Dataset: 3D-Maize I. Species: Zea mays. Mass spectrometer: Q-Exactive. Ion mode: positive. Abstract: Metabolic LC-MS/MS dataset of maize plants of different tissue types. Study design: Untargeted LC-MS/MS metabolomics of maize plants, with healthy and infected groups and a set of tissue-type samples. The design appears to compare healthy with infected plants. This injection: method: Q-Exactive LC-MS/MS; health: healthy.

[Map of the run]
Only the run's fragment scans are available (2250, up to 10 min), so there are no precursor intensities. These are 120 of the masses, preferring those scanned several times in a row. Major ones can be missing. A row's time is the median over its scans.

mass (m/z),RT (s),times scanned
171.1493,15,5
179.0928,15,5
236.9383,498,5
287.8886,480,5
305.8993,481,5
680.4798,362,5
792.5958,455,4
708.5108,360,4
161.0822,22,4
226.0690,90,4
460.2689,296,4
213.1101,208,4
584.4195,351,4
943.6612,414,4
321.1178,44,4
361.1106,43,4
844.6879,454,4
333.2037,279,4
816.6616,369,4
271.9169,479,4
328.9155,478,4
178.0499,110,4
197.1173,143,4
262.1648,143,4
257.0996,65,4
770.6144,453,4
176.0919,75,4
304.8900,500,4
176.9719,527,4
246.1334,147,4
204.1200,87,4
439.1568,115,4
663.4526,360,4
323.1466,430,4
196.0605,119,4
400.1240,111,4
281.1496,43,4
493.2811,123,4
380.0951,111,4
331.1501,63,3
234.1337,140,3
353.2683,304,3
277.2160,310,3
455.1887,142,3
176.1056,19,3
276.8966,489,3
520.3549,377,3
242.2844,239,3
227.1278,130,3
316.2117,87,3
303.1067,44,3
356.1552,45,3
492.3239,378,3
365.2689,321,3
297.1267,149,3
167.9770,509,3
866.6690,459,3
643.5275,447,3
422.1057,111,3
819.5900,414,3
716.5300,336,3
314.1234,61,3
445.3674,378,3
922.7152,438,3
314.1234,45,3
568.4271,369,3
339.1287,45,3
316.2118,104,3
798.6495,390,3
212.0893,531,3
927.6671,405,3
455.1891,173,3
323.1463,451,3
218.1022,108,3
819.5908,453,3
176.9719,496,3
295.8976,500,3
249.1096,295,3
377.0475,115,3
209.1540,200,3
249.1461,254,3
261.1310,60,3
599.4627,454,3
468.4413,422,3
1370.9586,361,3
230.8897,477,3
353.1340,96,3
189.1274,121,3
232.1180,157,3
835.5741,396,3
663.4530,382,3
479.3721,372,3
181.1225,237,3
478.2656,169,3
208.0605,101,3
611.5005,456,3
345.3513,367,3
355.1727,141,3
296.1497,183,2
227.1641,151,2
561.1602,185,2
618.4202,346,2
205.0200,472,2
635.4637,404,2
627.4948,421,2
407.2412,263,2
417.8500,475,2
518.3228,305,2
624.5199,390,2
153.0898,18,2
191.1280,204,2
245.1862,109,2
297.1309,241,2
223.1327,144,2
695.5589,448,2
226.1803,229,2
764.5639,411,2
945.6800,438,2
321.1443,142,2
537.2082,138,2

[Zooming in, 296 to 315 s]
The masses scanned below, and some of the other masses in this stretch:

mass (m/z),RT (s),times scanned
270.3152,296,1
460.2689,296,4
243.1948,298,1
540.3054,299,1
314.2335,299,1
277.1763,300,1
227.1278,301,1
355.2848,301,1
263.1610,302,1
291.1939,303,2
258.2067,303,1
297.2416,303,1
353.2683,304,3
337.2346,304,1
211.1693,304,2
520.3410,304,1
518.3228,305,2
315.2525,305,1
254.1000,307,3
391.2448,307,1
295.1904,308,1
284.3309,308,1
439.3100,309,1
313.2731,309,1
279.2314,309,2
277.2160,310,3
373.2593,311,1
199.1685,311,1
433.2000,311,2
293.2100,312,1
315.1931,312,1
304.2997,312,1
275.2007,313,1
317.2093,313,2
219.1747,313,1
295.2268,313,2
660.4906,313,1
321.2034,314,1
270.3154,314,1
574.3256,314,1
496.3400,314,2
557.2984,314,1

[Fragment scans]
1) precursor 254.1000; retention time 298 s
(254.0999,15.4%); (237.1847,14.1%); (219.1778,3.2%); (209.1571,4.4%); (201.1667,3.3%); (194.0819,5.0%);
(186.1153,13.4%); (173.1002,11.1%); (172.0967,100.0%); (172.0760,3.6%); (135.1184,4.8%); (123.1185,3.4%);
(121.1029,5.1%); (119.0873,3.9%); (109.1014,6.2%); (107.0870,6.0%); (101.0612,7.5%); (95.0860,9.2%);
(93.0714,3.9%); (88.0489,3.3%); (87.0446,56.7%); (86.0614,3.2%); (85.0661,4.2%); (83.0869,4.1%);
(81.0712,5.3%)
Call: C10H17NNaO5+; most likely C10H17NO5 as [M+Na]+. No structure assigned. This scan alone may not settle the call.
Fragment ions:
  87.0446 C4H7O2+
  95.0860 C7H11+
  109.1014 C8H13+
  172.0967 C8H14NO3+ (C2H3NaO2 lost)
  194.0819 C10H12NO3+
  254.0999 C10H17NNaO5+ (precursor)
Chance of each structure for C10H17NO5 [M+Na]+:
  2-[acetyl(2-acetyloxyethyl)amino]ethyl acetate, CC(=O)OCCN(CCOC(C)=O)C(C)=O: 0.27
  none of these: 0.73

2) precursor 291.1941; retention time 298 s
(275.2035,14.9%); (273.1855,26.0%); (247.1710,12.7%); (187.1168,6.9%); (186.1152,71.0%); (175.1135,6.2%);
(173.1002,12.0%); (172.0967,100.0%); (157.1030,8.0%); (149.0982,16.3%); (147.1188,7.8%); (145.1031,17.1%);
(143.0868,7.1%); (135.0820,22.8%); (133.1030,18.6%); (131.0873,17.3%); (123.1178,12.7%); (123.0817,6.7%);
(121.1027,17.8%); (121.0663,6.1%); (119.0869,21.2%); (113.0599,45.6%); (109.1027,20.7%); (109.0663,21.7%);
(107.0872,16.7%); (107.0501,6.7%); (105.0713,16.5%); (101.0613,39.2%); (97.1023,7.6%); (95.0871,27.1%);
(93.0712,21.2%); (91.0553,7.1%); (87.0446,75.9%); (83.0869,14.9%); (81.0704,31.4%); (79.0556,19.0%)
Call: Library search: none. No formula scored well. Precursor loses H2O to 273.1855. Low-mass fragments fit 113.0599 C6H9O2+, 87.0446 C4H7O2+, 81.0704 C6H9+.

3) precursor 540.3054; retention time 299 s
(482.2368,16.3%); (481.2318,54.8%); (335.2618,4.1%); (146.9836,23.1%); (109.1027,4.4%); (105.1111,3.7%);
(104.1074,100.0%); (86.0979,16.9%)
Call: C26H48NNaO7P+; most likely C26H48NO7P as [M+Na]+. No structure assigned. Class: Glycerophospholipids.
Fragment ions:
  104.1074 C5H14NO+
  481.2318 C23H39NaO7P+ (C3H9N lost)

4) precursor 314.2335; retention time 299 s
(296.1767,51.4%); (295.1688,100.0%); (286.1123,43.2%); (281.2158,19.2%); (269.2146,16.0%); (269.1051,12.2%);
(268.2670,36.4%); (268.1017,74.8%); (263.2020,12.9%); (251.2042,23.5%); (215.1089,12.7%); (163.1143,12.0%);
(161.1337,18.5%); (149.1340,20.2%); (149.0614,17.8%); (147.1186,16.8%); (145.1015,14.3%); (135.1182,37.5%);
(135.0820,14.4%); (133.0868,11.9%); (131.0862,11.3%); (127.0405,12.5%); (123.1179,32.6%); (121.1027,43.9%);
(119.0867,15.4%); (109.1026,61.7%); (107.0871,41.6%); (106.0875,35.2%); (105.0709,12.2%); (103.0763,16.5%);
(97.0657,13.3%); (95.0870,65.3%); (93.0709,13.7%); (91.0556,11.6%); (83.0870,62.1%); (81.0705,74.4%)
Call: The ion is C17H32NO4+.

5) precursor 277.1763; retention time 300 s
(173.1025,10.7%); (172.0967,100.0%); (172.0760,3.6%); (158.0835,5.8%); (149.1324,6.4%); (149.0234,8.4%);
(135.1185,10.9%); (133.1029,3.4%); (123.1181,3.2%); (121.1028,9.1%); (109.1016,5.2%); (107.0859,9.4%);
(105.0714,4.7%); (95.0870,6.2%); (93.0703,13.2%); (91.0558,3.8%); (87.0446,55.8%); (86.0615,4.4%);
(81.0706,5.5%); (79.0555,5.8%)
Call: Ion formula probably C12H25N2O5+. This scan alone may not settle the call.
Fragment ions:
  81.0706 C6H9+
  87.0446 C4H7O2+
  93.0703 C7H9+
  107.0859 C8H11+
  109.1016 C8H13+
  149.0234 C8H5O3+
  149.1324 C11H17+
  172.0967 C8H14NO3+

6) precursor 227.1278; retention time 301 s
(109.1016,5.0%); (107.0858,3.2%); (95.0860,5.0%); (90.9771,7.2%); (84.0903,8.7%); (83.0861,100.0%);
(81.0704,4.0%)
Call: [M+H]+ of C12H18O4; a weak lead is 1,6-Bis(acryloyloxy)hexane, C=CC(=O)OCCCCCCOC(=O)C=C or something close to it.
Fragment ions:
  83.0861 C6H11+
  95.0860 C7H11+
  109.1016 C8H13+
Chance of each structure for C12H18O4 [M+H]+:
  1,6-Bis(acryloyloxy)hexane, C=CC(=O)OCCCCCCOC(=O)C=C: 0.47
  (3-methyl-5-prop-2-enoyloxypentyl) prop-2-enoate, C=CC(=O)OCCC(C)CCOC(=O)C=C: 0.08
  5-prop-2-enoyloxyhexyl prop-2-enoate, C=CC(=O)OCCCCC(C)OC(=O)C=C: 0.04
  2-prop-2-enoyloxyhexyl prop-2-enoate, C=CC(=O)OCC(CCCC)OC(=O)C=C: 0.04
  none of these: 0.37

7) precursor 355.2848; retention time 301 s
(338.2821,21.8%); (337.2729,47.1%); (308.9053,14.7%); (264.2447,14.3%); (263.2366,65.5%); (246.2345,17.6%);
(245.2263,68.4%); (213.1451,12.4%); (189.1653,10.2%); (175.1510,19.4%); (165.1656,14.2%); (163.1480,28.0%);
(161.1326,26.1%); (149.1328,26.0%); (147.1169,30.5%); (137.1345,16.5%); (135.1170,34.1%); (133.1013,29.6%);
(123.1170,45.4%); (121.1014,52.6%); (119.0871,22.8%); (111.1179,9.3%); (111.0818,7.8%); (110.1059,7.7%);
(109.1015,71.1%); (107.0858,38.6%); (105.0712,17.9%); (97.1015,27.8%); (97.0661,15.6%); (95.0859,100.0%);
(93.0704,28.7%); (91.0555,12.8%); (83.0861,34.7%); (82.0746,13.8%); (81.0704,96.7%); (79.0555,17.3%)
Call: C21H39O4+; most likely C21H38O4 as [M+H]+. No structure assigned.
Fragment ions:
  81.0704 C6H9+
  83.0861 C6H11+
  93.0704 C7H9+
  95.0859 C7H11+
  97.1015 C7H13+
  107.0858 C8H11+
  109.1015 C8H13+
  111.1179 C8H15+
  121.1014 C9H13+
  133.1013 C10H13+
  135.1170 C10H15+
  147.1169 C11H15+
  149.1328 C11H17+
  161.1326 C12H17+
  163.1480 C12H19+
  245.2263 C18H29+
  246.2345 C18H30+•
  263.2366 C18H31O+ (C3H8O3 lost)

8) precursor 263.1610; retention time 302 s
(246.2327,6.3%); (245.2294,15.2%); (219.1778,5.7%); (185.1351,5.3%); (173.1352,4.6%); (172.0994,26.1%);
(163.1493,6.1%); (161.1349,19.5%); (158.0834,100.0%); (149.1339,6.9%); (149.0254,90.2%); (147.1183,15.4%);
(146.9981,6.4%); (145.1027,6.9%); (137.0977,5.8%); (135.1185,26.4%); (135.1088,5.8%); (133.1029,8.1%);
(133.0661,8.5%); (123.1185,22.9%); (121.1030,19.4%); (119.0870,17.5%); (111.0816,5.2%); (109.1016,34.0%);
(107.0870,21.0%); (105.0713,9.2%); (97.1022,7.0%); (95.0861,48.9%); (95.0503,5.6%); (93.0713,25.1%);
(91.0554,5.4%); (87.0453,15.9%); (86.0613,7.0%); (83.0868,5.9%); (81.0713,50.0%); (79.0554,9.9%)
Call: Ion formula probably C11H23N2O5+. This scan alone may not settle the call.

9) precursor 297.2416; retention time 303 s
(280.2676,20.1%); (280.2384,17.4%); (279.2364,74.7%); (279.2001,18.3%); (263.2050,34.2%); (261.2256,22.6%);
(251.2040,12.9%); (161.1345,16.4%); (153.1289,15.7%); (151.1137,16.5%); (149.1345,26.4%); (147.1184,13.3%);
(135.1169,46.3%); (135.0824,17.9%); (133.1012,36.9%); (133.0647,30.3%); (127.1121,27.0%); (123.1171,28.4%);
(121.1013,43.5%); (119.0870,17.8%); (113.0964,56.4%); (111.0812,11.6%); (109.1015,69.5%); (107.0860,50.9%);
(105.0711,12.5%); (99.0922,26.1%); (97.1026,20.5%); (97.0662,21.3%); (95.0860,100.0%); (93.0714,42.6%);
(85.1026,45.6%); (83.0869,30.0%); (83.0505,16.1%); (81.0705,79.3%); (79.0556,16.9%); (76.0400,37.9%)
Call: Ion formula probably C18H33O3+. This ion alone may not settle the call.
Fragment ions:
  81.0705 C6H9+
  95.0860 C7H11+
  105.0711 C8H9+
  107.0860 C8H11+
  109.1015 C8H13+
  111.0812 C7H11O+
  113.0964 C7H13O+
  121.1013 C9H13+
  127.1121 C8H15O+
  133.0647 C9H9O+
  133.1012 C10H13+
  135.1169 C10H15+

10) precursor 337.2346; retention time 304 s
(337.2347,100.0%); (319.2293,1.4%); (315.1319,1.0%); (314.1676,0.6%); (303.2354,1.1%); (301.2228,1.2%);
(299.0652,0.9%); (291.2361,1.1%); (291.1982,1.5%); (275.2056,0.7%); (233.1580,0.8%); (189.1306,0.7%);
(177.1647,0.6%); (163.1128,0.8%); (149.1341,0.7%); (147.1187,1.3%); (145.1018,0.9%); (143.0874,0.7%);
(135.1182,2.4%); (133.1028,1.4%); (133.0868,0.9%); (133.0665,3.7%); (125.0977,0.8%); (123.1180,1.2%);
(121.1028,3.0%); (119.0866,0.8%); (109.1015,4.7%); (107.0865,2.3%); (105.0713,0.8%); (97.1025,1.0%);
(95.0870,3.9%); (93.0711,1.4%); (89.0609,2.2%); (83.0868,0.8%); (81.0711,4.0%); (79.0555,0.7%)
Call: Ion formula probably C18H34NaO4+. This scan alone may not settle the call.

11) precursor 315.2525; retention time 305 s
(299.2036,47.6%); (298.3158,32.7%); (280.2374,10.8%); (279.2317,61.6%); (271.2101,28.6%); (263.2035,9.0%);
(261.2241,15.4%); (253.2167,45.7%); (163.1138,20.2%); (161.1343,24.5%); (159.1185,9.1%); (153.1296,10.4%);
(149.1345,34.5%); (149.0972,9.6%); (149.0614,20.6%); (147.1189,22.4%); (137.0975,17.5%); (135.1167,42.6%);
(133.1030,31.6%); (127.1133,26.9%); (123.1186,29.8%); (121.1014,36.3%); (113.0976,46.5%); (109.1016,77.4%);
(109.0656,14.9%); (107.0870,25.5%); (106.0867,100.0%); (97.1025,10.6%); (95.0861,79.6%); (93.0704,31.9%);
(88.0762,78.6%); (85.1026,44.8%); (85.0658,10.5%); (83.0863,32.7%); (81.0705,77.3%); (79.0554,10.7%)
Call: Ion formula probably C18H35O4+. This ion alone may not settle the call.

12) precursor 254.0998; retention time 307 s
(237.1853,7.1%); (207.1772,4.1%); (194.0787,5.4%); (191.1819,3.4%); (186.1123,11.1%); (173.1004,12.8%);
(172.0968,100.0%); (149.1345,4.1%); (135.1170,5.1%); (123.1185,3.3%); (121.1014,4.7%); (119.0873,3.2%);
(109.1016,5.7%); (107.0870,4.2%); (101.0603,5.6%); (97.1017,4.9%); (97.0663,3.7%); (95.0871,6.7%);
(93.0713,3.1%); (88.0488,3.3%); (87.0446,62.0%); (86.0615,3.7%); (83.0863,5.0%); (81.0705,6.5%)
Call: [M+Na]+ of C10H17NO5; best candidate, uncertain: 2-[acetyl(2-acetyloxyethyl)amino]ethyl acetate, CC(=O)OCCN(CCOC(C)=O)C(C)=O.
Fragment ions:
  81.0705 C6H9+
  83.0863 C6H11+
  87.0446 C4H7O2+
  97.1017 C7H13+
  101.0603 C5H9O2+
  109.1016 C8H13+
  121.1014 C9H13+
  172.0968 C8H14NO3+ (C2H3NaO2 lost)
  186.1123 C9H16NO3+ (CHNaO2 lost)
  194.0787 C8H13NNaO3+ (C2H4O2 lost)
Chance of each structure for C10H17NO5 [M+Na]+:
  2-[acetyl(2-acetyloxyethyl)amino]ethyl acetate, CC(=O)OCCN(CCOC(C)=O)C(C)=O: 0.61
  none of these: 0.39

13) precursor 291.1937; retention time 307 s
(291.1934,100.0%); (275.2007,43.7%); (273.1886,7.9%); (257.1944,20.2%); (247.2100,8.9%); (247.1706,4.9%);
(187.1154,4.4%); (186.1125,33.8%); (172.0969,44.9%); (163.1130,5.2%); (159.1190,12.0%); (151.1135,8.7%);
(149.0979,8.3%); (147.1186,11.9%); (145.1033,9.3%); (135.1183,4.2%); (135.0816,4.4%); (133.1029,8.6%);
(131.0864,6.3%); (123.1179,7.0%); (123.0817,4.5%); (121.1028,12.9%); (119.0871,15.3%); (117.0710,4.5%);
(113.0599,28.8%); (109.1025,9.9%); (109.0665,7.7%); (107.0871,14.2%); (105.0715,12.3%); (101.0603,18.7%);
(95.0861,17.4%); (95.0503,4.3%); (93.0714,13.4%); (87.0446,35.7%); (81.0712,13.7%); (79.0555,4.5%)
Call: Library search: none. No formula scored well. Low-mass fragments fit 113.0599 C6H9O2+, 101.0603 C5H9O2+, 95.0861 C7H11+, 87.0446 C4H7O2+.

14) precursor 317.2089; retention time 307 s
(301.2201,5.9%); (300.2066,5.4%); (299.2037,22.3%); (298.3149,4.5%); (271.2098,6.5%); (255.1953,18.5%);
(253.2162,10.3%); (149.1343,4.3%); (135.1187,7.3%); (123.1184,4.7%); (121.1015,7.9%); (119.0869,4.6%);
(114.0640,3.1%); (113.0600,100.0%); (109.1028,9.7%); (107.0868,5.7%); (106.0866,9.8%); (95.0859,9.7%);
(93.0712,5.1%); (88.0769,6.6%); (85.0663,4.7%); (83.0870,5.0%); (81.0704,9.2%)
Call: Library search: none. No formula scored well. Low-mass fragments fit 121.1015 C9H13+, 113.0600 C6H9O2+, 106.0866 C4H12NO2+, 95.0859 C7H11+, 81.0704 C6H9+.

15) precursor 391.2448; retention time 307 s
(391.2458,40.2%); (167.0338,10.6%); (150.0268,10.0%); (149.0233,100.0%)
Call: Ion formula probably C21H36NaO5+.
Fragment ions:
  149.0233 C8H5O3+
  167.0338 C8H7O4+
  391.2458 C21H36NaO5+ (precursor)

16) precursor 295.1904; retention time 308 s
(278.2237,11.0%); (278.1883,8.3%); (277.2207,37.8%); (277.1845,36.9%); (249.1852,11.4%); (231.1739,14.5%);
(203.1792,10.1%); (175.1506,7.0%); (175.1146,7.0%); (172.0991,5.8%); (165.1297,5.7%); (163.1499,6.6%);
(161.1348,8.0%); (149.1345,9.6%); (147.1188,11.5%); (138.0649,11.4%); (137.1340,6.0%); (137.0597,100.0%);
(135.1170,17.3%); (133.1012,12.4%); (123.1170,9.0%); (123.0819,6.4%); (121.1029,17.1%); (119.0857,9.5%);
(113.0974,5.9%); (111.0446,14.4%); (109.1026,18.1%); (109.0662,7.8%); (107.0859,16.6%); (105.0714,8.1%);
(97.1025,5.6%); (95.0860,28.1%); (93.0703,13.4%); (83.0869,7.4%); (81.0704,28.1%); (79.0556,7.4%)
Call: C17H27O4+; most likely C17H26O4 as [M+H]+. No structure assigned.
Fragment ions:
  81.0704 C6H9+
  93.0703 C7H9+
  95.0860 C7H11+
  107.0859 C8H11+
  111.0446 C6H7O2+
  119.0857 C9H11+
  133.1012 C10H13+
  135.1170 C10H15+
  137.0597 C8H9O2+
  203.1792 C15H23+ (C2H4O4 lost)
  231.1739 C16H23O+ (CH2O2 + H2O lost)
  249.1852 C16H25O2+ (CH2O2 lost)

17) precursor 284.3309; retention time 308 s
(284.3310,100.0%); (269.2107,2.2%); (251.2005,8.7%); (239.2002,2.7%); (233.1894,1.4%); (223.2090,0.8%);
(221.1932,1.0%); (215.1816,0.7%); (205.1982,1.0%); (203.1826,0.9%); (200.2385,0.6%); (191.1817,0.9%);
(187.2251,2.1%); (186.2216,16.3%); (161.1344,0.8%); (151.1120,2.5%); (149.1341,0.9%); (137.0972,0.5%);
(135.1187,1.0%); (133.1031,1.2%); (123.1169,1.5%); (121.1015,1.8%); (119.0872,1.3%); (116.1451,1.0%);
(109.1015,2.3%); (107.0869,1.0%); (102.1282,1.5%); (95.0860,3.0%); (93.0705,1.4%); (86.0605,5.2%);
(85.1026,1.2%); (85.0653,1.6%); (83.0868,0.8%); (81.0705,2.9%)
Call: Ion formula probably C19H42N+.

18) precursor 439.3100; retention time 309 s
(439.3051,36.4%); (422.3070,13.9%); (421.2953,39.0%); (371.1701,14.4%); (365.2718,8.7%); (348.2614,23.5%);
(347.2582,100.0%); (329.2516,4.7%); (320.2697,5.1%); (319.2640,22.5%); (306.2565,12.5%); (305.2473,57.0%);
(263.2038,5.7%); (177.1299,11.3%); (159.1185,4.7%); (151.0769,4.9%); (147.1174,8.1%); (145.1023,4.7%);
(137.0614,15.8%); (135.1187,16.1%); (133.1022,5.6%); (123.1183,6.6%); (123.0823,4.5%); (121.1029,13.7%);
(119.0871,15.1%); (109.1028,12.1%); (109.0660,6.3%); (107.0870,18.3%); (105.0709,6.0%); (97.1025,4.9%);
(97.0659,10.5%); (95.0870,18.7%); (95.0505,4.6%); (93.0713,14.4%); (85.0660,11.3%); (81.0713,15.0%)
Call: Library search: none. No formula scored well. Low-mass fragments fit 147.1174 C11H15+, 133.1022 C10H13+, 105.0709 C8H9+.

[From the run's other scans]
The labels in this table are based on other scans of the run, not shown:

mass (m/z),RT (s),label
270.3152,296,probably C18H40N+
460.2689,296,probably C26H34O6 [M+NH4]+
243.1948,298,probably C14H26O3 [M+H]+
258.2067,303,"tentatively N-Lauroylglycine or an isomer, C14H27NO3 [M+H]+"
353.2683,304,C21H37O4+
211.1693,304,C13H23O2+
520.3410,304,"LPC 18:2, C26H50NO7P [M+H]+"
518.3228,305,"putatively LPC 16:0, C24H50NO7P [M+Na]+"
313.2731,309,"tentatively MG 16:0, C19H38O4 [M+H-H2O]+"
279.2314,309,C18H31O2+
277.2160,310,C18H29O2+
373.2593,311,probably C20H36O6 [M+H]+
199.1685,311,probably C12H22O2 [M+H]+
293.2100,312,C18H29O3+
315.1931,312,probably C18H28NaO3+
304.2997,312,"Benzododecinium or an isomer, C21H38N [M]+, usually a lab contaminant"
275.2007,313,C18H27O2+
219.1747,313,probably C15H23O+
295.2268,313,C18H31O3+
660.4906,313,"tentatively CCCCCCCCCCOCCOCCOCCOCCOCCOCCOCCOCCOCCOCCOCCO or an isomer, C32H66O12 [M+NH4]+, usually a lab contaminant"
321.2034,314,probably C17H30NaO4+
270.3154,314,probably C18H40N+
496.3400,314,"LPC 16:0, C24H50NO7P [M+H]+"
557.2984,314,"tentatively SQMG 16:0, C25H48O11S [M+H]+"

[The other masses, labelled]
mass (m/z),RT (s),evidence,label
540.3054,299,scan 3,probably C26H48NO7P [M+Na]+
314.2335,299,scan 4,probably C17H32NO4+
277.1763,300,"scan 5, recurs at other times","tentatively C12H25N2O5+ (perhaps background, or a peak's tail)"
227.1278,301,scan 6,"tentatively 1,6-Bis(acryloyloxy)hexane or an isomer, C12H18O4 [M+H]+, usually a lab contaminant"
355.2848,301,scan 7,probably C21H38O4 [M+H]+
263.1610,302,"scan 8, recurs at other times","tentatively C11H23N2O5+ (perhaps background, or a peak's tail)"
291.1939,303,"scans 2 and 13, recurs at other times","no label (perhaps background, or a peak's tail)"
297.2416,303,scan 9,tentatively C18H33O3+
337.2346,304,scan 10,tentatively C18H34NaO4+
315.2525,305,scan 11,tentatively C18H35O4+
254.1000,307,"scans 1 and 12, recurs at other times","tentatively 2-[acetyl(2-acetyloxyethyl)amino]ethyl acetate, C10H17NO5 [M+Na]+, usually a lab contaminant (perhaps background, or a peak's tail)"
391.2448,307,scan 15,tentatively C21H36NaO5+
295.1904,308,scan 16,probably C17H26O4 [M+H]+
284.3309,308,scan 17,tentatively C19H42N+
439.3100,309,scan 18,no label
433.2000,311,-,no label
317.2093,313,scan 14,no label
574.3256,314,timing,probably [M+NH4]+ of the molecule that gives 557.2984 (tentatively SQMG 16:0)

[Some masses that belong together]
- At 314 s, 2 masses probably come from one molecule, tentatively SQMG 16:0 (C25H48O11S): 557.2984 [M+H]+ and 574.3256 [M+NH4]+.